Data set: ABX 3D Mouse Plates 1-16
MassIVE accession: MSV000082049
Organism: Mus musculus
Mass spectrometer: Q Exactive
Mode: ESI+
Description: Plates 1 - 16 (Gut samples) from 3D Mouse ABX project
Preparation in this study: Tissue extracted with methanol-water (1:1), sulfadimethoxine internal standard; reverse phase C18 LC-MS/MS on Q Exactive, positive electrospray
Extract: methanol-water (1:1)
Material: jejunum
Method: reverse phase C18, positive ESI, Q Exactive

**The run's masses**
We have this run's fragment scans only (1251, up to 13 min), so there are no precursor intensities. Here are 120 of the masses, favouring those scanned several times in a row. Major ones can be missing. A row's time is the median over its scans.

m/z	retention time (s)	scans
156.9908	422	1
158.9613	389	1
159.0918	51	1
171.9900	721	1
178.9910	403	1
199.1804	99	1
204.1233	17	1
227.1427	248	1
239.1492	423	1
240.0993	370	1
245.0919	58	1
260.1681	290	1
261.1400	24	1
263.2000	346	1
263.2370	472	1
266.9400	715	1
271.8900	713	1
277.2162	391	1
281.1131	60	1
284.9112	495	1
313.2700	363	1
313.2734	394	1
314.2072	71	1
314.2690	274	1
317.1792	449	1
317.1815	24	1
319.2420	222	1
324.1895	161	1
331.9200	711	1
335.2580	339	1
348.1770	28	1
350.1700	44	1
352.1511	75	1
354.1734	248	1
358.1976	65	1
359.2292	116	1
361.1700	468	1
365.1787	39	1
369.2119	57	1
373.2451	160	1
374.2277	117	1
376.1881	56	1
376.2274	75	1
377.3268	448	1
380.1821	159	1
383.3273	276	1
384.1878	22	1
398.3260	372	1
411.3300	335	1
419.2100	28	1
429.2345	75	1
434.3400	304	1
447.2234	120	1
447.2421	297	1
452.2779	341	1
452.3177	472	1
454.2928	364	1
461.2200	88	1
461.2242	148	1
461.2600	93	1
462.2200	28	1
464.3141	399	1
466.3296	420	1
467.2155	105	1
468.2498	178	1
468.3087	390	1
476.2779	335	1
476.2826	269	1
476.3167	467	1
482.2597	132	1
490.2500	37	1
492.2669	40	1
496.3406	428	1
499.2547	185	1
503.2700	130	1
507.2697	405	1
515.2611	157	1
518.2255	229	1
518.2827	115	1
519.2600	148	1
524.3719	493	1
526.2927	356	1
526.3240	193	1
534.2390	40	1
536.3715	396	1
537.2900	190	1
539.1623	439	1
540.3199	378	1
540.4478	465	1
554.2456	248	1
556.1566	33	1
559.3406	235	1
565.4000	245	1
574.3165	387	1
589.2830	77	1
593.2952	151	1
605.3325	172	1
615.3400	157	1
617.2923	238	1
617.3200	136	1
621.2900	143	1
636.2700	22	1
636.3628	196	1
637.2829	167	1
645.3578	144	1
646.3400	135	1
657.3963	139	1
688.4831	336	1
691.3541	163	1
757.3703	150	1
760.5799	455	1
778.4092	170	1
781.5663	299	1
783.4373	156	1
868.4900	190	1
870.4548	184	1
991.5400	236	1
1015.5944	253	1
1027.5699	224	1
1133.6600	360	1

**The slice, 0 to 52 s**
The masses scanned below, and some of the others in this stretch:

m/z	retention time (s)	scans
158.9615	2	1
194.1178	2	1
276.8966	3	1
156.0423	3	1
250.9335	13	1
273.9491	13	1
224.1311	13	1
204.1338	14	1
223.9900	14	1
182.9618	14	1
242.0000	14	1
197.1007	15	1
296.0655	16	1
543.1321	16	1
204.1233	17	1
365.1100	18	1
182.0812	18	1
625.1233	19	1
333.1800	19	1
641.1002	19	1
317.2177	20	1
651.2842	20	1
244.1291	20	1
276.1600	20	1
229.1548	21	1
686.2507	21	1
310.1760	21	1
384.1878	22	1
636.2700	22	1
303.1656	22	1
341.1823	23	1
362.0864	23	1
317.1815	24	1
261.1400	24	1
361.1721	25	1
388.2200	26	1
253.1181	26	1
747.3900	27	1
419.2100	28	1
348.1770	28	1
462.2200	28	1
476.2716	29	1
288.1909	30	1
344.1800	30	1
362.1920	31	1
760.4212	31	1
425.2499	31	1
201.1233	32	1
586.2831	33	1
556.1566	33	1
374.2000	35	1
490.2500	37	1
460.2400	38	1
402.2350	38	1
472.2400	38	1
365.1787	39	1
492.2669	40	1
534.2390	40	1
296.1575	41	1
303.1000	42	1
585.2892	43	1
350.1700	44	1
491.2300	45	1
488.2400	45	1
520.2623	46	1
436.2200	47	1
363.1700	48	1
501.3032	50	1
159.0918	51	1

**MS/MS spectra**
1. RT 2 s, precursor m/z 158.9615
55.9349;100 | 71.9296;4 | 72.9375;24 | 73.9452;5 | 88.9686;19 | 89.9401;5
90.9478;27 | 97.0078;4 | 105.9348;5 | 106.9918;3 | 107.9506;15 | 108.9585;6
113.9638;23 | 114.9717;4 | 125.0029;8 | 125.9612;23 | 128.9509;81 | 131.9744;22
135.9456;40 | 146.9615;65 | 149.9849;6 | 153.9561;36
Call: Reads as salt cluster ion.

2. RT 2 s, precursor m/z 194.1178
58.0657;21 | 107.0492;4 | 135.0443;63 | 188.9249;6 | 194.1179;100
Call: [M]+ of C11H16NO2; best candidate, uncertain: (4-carboxyphenyl)methyl-trimethylazanium, C[N+](C)(C)Cc1ccc(C(=O)O)cc1.
Assigned peaks:
- 194.1179 precursor
- 135.0443 C8H7O2+ (loss of C3H9N)
- 107.0492 C7H7O+ (loss of C4H9NO)
- 58.0657 C3H8N+
Possible structures for C11H16NO2 [M]+ (probability):
- 0.57 (4-carboxyphenyl)methyl-trimethylazanium, C[N+](C)(C)Cc1ccc(C(=O)O)cc1
- 0.06 (3-carboxyphenyl)methyl-trimethylazanium, C[N+](C)(C)Cc1cccc(C(=O)O)c1
- 0.37 other

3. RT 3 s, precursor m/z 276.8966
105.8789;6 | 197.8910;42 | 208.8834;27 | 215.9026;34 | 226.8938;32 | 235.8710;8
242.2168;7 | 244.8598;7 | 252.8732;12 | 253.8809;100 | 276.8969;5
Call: Reads as inorganic or metal-containing ion.

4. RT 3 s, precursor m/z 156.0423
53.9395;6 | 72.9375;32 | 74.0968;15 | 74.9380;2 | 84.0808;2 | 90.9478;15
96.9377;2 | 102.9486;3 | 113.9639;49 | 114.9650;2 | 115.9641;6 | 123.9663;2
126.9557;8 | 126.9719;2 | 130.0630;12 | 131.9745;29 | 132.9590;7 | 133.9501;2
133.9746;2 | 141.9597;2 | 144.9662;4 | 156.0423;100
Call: Reads as inorganic or metal-containing ion. This scan alone may not settle the call.

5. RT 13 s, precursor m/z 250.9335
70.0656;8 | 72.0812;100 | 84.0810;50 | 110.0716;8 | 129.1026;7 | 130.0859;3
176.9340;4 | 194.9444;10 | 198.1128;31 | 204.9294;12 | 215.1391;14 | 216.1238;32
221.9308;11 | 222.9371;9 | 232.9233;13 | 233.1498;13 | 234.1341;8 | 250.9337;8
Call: Reads as inorganic or metal-containing ion. This scan alone may not settle the call.

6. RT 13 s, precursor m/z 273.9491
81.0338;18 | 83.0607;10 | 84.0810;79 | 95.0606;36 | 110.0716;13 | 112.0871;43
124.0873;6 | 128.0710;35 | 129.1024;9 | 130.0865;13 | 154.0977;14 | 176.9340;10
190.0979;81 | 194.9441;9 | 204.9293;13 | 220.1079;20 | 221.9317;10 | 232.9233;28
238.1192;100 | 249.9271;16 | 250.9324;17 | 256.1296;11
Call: Reads as inorganic or metal-containing ion. This scan alone may not settle the call.

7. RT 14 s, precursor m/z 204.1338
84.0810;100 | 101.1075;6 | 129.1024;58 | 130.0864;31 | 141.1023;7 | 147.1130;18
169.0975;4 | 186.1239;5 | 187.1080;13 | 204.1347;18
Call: Tentatively GK dipeptide, NCCCCC(NC(=O)CN)C(=O)O or a related isomer (C8H17N3O3, [M+H]+). Class: Carboxylic acids and derivatives.
Assigned peaks:
- 204.1347 precursor
- 187.1080 C8H15N2O3+ (loss of NH3)
- 186.1239 C8H16N3O2+ (loss of H2O)
- 147.1130 C6H15N2O2+ (loss of C2H3NO)
- 141.1023 C7H13N2O+ (loss of CH5NO2)
- 130.0864 C6H12NO2+ (loss of C2H6N2O)
- 129.1024 C6H13N2O+ (loss of C2H5NO2)
- 101.1075 C5H13N2+
- 84.0810 C5H10N+

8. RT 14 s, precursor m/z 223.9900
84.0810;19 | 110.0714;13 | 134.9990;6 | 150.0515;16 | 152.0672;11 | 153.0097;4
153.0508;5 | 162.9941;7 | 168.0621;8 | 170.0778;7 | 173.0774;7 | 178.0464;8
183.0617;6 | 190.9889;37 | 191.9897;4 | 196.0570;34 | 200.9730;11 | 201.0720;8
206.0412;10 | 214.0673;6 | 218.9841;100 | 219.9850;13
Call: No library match. No confident formula.

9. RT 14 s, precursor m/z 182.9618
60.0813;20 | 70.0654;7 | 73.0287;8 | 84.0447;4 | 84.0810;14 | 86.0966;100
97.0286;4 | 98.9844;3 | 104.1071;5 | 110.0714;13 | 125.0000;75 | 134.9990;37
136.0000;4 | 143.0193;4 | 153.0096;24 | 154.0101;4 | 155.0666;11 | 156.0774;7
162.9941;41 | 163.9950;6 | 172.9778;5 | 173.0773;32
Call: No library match. No confident formula.

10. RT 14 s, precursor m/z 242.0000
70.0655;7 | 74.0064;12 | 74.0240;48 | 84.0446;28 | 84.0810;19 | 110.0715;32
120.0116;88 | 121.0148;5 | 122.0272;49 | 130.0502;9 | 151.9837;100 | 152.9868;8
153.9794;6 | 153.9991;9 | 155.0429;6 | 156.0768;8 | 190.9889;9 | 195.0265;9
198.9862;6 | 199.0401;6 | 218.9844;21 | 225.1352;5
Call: Reads as inorganic or metal-containing ion. This scan alone may not settle the call.

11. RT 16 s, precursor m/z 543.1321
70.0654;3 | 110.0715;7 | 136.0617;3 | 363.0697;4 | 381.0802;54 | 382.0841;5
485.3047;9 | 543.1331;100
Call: Ion C21H28NaO15+, likely [M+Na]+ of C21H28O15; structure open. This scan alone may not settle the call.
Assigned peaks:
- 543.1331 precursor
- 381.0802 C15H18NaO10+
- 363.0697 C15H16NaO9+

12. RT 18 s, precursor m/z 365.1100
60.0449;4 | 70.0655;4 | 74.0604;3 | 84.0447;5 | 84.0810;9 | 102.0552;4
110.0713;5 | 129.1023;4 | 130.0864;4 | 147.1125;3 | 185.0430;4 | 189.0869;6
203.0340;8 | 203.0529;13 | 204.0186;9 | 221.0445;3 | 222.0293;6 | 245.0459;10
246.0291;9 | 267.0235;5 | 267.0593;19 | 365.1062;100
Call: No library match. No confident formula. Low-mass fragments fit 147.1125 C6H15N2O2+, 130.0864 C6H12NO2+, 129.1023 C6H13N2O+, 110.0713 C5H8N3+, 102.0552 C4H8NO2+, 84.0810 C5H10N+, 84.0447 C4H6NO+, 74.0604 C3H8NO+, 70.0655 C4H8N+, 60.0449 C2H6NO+. Commonly read as 110.0713 (histidine immonium), 84.0810 (lysine or pipecolate immonium), 84.0447 (glutamate or glutamine fragment), though other structures fit.

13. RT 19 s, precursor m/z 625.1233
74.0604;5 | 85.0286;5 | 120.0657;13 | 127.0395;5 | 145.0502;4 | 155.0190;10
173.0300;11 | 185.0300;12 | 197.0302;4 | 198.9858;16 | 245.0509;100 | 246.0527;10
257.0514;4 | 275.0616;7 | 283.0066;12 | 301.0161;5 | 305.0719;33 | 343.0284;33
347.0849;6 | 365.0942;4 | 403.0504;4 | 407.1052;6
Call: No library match. No confident formula. Low-mass fragments fit 127.0395 C6H7O3+, 120.0657 C4H10NO3+, 85.0286 C4H5O2+, 74.0604 C3H8NO+.

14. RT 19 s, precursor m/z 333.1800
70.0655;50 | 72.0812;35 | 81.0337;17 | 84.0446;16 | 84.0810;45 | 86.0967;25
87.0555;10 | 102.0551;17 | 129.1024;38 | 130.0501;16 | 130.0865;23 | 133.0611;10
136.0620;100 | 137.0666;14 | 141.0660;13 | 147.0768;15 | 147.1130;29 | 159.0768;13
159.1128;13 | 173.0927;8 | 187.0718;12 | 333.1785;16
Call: Best ion formula, uncertain: C13H25N4O6+.
Assigned peaks:
- 333.1785 precursor
- 187.0718 C7H11N2O4+
- 173.0927 C7H13N2O3+
- 159.1128 C7H15N2O2+
- 159.0768 C6H11N2O3+
- 147.1130 C6H15N2O2+
- 147.0768 C5H11N2O3+
- 141.0660 C6H9N2O2+
- 133.0611 C4H9N2O3+
- 130.0865 C6H12NO2+
- 130.0501 C5H8NO3+
- 129.1024 C6H13N2O+
- 102.0551 C4H8NO2+
- 87.0555 C3H7N2O+
- 86.0967 C5H12N+
- 84.0810 C5H10N+
- 84.0446 C4H6NO+
- 81.0337 C5H5O+
- 72.0812 C4H10N+
- 70.0655 C4H8N+

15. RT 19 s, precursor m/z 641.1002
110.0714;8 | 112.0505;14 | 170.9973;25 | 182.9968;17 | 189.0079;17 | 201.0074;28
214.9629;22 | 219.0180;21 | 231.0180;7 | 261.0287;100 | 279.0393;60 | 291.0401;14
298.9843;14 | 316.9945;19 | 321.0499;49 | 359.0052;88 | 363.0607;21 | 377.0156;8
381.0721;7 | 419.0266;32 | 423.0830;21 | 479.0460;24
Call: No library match. Formula candidates: C19H27N6O15P2+, score 0.53. Top candidate: [M+H]+ of C19H26N6O15P2. Under C19H27N6O15P2+: assigned product ions: 182.9968 C4H9O4P2+, 170.9973 C3H9O4P2+, 112.0505 C4H6N3O+, 110.0714 C5H8N3+. Neutral losses: C6H10O5 to 479.0460, C12H20O10 to 316.9945.

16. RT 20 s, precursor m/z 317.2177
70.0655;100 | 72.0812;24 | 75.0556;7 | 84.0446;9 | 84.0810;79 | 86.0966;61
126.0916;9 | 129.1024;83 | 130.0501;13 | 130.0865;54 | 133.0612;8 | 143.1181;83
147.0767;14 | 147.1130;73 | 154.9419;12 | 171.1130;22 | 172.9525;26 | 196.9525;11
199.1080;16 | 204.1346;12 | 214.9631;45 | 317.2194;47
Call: Ion C14H29N4O4+, likely [M+H]+ of C14H28N4O4; structure open. Class: Polypeptides.
Assigned peaks:
- 317.2194 precursor
- 204.1346 C8H18N3O3+
- 199.1080 C9H15N2O3+
- 171.1130 C8H15N2O2+
- 147.1130 C6H15N2O2+
- 147.0767 C5H11N2O3+
- 143.1181 C7H15N2O+
- 133.0612 C4H9N2O3+
- 130.0865 C6H12NO2+
- 130.0501 C5H8NO3+
- 129.1024 C6H13N2O+
- 126.0916 C7H12NO+
- 86.0966 C5H12N+
- 84.0810 C5H10N+
- 84.0446 C4H6NO+
- 75.0556 C2H7N2O+
- 72.0812 C4H10N+
- 70.0655 C4H8N+
Possible structures for C14H28N4O4 [M+H]+ (probability):
- 0.09 leucylglycyllysine, CC(C)CC(N)C(=O)NCC(=O)NC(CCCCN)C(=O)O
- 0.07 isoleucylglycyllysine, CCC(C)C(N)C(=O)NCC(=O)NC(CCCCN)C(=O)O
- 0.04 glycylisoleucyllysine, CCC(C)C(NC(=O)CN)C(=O)NC(CCCCN)C(=O)O
- 0.80 other

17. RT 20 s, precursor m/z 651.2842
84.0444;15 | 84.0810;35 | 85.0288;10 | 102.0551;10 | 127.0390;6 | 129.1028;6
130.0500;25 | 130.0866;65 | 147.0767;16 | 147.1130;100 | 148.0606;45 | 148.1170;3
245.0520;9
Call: Best ion formula, uncertain: C26H39N10O10+. This ion alone may not settle the call.
Assigned peaks:
- 245.0520 C7H9N4O6+
- 148.0606 C5H10NO4+
- 147.1130 C6H15N2O2+
- 147.0767 C5H11N2O3+
- 130.0866 C6H12NO2+
- 130.0500 C5H8NO3+
- 129.1028 C6H13N2O+
- 127.0390 C6H7O3+
- 102.0551 C4H8NO2+
- 85.0288 C4H5O2+
- 84.0810 C5H10N+
- 84.0444 C4H6NO+

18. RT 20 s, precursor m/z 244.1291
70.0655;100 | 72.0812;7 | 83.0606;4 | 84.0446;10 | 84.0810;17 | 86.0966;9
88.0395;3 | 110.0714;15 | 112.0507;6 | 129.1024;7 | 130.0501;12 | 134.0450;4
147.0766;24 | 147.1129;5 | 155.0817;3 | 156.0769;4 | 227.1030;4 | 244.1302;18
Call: [M+H]+ of C10H17N3O4; probably Pro-Gln, NC(=O)CCC(NC(=O)C1CCCN1)C(=O)O or a near isomer. Class: Carboxylic acids and derivatives.
Assigned peaks:
- 244.1302 precursor
- 227.1030 C10H15N2O4+ (loss of NH3)
- 156.0769 C6H10N3O2+ (loss of C4H8O2)
- 147.1129 C6H15N2O2+ (loss of C4H3NO2)
- 147.0766 C5H11N2O3+ (loss of C5H7NO)
- 130.0501 C5H8NO3+
- 129.1024 C6H13N2O+
- 112.0507 C4H6N3O+
- 110.0714 C5H8N3+
- 86.0966 C5H12N+
- 84.0810 C5H10N+
- 84.0446 C4H6NO+
- 72.0812 C4H10N+
- 70.0655 C4H8N+

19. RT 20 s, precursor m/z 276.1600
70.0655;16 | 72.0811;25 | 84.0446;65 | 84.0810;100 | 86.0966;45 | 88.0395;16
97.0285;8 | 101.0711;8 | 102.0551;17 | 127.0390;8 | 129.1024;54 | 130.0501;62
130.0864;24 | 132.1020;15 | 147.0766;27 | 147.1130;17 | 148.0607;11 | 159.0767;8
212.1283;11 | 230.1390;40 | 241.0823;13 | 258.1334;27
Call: Best ion formula, uncertain: C16H22NO3+.
Assigned peaks:
- 212.1283 C11H18NO3+ (loss of C5H4)
- 132.1020 C6H14NO2+
- 130.0864 C6H12NO2+
- 130.0501 C5H8NO3+
- 127.0390 C6H7O3+
- 102.0551 C4H8NO2+
- 97.0285 C5H5O2+
- 88.0395 C3H6NO2+
- 86.0966 C5H12N+
- 84.0810 C5H10N+
- 84.0446 C4H6NO+
- 72.0811 C4H10N+
- 70.0655 C4H8N+

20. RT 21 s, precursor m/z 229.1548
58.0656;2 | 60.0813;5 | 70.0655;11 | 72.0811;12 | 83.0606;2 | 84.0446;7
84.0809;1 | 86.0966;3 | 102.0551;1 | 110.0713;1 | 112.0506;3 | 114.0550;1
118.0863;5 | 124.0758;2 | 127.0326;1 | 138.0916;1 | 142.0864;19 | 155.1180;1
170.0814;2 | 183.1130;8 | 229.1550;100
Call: Likely Tmap, CC(C(=O)N1CCCC1C(=O)[O-])[N+](C)(C)C (C11H21N2O3, [M]+). Class: Carboxylic acids and derivatives.
Assigned peaks:
- 229.1550 precursor
- 183.1130 C9H15N2O2+ (loss of C2H6O)
- 170.0814 C8H12NO3+ (loss of C3H9N)
- 155.1180 C8H15N2O+ (loss of C3H6O2)
- 142.0864 C7H12NO2+ (loss of C4H9NO)
- 138.0916 C8H12NO+ (loss of C3H9NO2)
- 124.0758 C7H10NO+
- 118.0863 C5H12NO2+
- 114.0550 C5H8NO2+
- 86.0966 C5H12N+
- 84.0809 C5H10N+
- 84.0446 C4H6NO+
- 83.0606 C4H7N2+
- 72.0811 C4H10N+
- 70.0655 C4H8N+ pyrrolinium (proline/pyrrolidine immonium)
- 60.0813 C3H10N+ protonated trimethylamine
- 58.0656 C3H8N+
Possible structures for C11H20N2O3 [M]+ (probability):
- 0.72 Tmap, CC(C(=O)N1CCCC1C(=O)[O-])[N+](C)(C)C
- 0.28 other

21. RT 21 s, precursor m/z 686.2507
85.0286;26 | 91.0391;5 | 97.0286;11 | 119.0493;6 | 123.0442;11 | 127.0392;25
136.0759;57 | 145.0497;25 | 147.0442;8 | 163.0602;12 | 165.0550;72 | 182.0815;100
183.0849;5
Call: Best ion formula, uncertain: C26H41N5NaO15+. This ion alone may not settle the call.
Assigned peaks:
- 182.0815 C9H12NO3+
- 165.0550 C9H9O3+
- 147.0442 C9H7O2+
- 136.0759 C8H10NO+
- 127.0392 C6H7O3+
- 123.0442 C7H7O2+
- 119.0493 C8H7O+
- 97.0286 C5H5O2+
- 91.0391 C3H7O3+
- 85.0286 C4H5O2+

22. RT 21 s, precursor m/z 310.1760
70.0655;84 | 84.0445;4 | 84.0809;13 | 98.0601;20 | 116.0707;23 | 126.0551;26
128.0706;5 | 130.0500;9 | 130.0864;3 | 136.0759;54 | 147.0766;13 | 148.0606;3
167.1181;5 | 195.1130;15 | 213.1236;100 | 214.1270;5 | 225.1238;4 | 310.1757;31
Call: Tentatively Pro-Pro-Pro, O=C(O)C1CCCN1C(=O)C1CCCN1C(=O)C1CCCN1 or a related isomer (C15H23N3O4, [M+H]+). Class: Polypeptides.
Assigned peaks:
- 310.1757 precursor
- 225.1238 C11H17N2O3+ (loss of C4H7NO)
- 213.1236 C10H17N2O3+ (loss of C5H7NO)
- 195.1130 C10H15N2O2+
- 167.1181 C9H15N2O+
- 147.0766 C5H11N2O3+
- 136.0759 C8H10NO+
- 130.0500 C5H8NO3+
- 128.0706 C6H10NO2+
- 126.0551 C6H8NO2+
- 116.0707 C5H10NO2+
- 98.0601 C5H8NO+
- 84.0809 C5H10N+
- 70.0655 C4H8N+

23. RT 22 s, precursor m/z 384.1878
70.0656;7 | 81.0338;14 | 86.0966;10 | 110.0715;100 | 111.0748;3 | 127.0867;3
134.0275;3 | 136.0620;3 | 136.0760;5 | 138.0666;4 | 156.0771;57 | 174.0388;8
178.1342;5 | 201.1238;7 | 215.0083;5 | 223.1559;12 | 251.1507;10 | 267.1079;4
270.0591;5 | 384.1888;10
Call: Tentatively CC(C)CC(NC(=O)C(Cc1cnc[nH]1)NC(=O)C(N)CC(=O)O)C(=O)O or a related isomer (C16H25N5O6, [M+H]+). Class: Polypeptides.
Assigned peaks:
- 384.1888 precursor
- 251.1507 C12H19N4O2+
- 223.1559 C11H19N4O+
- 201.1238 C9H17N2O3+
- 178.1342 C10H16N3+
- 156.0771 C6H10N3O2+
- 138.0666 C6H8N3O+
- 136.0760 C8H10NO+
- 110.0715 C5H8N3+
- 86.0966 C5H12N+
- 81.0338 C5H5O+
- 70.0656 C4H8N+

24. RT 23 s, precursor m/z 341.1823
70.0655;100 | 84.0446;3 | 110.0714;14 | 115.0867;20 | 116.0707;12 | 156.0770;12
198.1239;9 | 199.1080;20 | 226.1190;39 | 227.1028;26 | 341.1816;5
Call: Tentatively Pro-Gln-Pro, NC(=O)CCC(NC(=O)C1CCCN1)C(=O)N1CCCC1C(=O)O or a related isomer (C15H24N4O5, [M+H]+). Class: Polypeptides.
Assigned peaks:
- 341.1816 precursor
- 227.1028 C10H15N2O4+
- 226.1190 C10H16N3O3+
- 199.1080 C9H15N2O3+
- 198.1239 C9H16N3O2+
- 156.0770 C6H10N3O2+
- 116.0707 C5H10NO2+
- 115.0867 C5H11N2O+
- 110.0714 C5H8N3+
- 70.0655 C4H8N+

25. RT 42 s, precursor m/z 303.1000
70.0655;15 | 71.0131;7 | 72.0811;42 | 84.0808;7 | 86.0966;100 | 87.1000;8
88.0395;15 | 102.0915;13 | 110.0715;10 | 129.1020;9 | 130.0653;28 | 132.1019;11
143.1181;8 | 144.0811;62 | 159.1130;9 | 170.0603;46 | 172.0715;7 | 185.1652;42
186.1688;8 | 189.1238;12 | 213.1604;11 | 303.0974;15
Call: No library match. No confident formula. Low-mass fragments fit 159.1130 C7H15N2O2+, 144.0811 C10H10N+, 143.1181 C7H15N2O+, 132.1019 C6H14NO2+, 130.0653 C9H8N+, 110.0715 C5H8N3+, 102.0915 C5H12NO+, 88.0395 C3H6NO2+, 86.0966 C5H12N+, 84.0808 C5H10N+, 72.0811 C4H10N+, 71.0131 C3H3O2+, 70.0655 C4H8N+. Commonly read as 130.0653 (indole methylene), 86.0966 (leucine or isoleucine immonium), 70.0655 (proline immonium), though other structures fit.

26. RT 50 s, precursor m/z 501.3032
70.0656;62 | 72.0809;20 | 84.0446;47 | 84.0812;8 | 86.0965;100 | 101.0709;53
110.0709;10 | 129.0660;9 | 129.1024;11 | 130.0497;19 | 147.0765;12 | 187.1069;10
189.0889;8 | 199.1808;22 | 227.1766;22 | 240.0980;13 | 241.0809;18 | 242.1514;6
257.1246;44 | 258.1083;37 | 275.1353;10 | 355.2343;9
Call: Ion C22H41N6O7+, likely [M+H]+ of C22H40N6O7; structure open. Class: Polypeptides.
Assigned peaks:
- 355.2343 C17H31N4O4+
- 275.1353 C10H19N4O5+
- 258.1083 C10H16N3O5+
- 257.1246 C10H17N4O4+
- 241.0809 C8H11N5O4+•
- 240.0980 C10H14N3O4+
- 227.1766 C12H23N2O2+
- 199.1808 C11H23N2O+
- 189.0889 C8H9N6+
- 147.0765 C5H11N2O3+
- 130.0497 C5H8NO3+
- 129.1024 C6H13N2O+
- 129.0660 C5H9N2O2+
- 110.0709 C5H8N3+
- 101.0709 C4H9N2O+
- 86.0965 C5H12N+
- 84.0812 C5H10N+
- 84.0446 C4H6NO+
- 72.0809 C4H10N+
- 70.0656 C4H8N+

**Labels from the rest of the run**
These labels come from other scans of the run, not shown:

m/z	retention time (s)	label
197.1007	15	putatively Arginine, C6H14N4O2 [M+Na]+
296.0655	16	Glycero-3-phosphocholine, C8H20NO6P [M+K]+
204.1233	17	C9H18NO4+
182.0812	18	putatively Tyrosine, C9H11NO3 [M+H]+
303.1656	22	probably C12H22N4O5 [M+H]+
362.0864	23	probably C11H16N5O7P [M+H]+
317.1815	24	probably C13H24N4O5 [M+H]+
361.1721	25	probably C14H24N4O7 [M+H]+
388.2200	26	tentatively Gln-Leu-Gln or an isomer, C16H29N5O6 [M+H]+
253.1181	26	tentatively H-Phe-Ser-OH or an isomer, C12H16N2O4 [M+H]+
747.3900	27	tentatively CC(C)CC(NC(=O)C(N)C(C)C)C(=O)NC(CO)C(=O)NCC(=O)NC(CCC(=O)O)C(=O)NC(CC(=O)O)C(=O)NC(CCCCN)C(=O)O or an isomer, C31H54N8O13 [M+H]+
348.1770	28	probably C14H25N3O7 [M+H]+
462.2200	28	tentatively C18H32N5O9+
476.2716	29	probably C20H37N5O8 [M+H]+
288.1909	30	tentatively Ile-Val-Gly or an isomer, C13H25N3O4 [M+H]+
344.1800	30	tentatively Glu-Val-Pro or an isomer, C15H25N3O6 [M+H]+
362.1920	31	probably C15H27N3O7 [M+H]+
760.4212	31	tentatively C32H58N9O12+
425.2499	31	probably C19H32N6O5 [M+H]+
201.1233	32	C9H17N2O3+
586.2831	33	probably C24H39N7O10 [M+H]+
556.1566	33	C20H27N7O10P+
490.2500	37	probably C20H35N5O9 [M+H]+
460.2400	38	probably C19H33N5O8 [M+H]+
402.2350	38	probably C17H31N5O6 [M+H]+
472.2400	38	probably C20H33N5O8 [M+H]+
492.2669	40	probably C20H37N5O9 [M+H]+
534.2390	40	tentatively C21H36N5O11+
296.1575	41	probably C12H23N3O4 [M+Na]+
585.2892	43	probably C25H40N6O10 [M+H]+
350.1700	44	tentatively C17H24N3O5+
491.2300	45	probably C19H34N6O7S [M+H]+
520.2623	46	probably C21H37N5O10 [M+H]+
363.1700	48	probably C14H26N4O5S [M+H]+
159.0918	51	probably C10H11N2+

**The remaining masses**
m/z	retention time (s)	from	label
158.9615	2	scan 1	probably a salt cluster ion
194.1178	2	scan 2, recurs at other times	tentatively (4-carboxyphenyl)methyl-trimethylazanium, C11H16NO2 [M]+, usually a lab contaminant (perhaps background, or a peak's tail)
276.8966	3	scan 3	probably an inorganic or metal-containing ion
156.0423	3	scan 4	probably an inorganic or metal-containing ion
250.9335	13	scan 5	probably an inorganic or metal-containing ion
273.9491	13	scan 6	probably an inorganic or metal-containing ion
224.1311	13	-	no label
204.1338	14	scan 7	tentatively GK dipeptide or an isomer, C8H17N3O3 [M+H]+
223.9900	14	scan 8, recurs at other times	no label (perhaps background, or a peak's tail)
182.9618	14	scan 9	no label
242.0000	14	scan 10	probably an inorganic or metal-containing ion
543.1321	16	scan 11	probably C21H28O15 [M+Na]+
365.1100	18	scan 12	no label
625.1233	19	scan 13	no label
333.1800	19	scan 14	tentatively C13H25N4O6+
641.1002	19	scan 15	no label
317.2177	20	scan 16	probably C14H28N4O4 [M+H]+
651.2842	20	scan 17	tentatively C26H39N10O10+
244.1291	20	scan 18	likely Pro-Gln or an isomer, C10H17N3O4 [M+H]+
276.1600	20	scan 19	tentatively C16H22NO3+
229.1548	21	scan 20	likely Tmap, C11H21N2O3 [M]+
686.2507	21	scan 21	tentatively C26H41N5NaO15+
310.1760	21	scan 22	tentatively Pro-Pro-Pro or an isomer, C15H23N3O4 [M+H]+
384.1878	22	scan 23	tentatively CC(C)CC(NC(=O)C(Cc1cnc[nH]1)NC(=O)C(N)CC(=O)O)C(=O)O or an isomer, C16H25N5O6 [M+H]+
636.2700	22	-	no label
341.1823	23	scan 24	tentatively Pro-Gln-Pro or an isomer, C15H24N4O5 [M+H]+
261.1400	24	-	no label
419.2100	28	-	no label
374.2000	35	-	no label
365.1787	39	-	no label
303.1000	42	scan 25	no label
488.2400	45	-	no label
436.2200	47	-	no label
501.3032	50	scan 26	probably C22H40N6O7 [M+H]+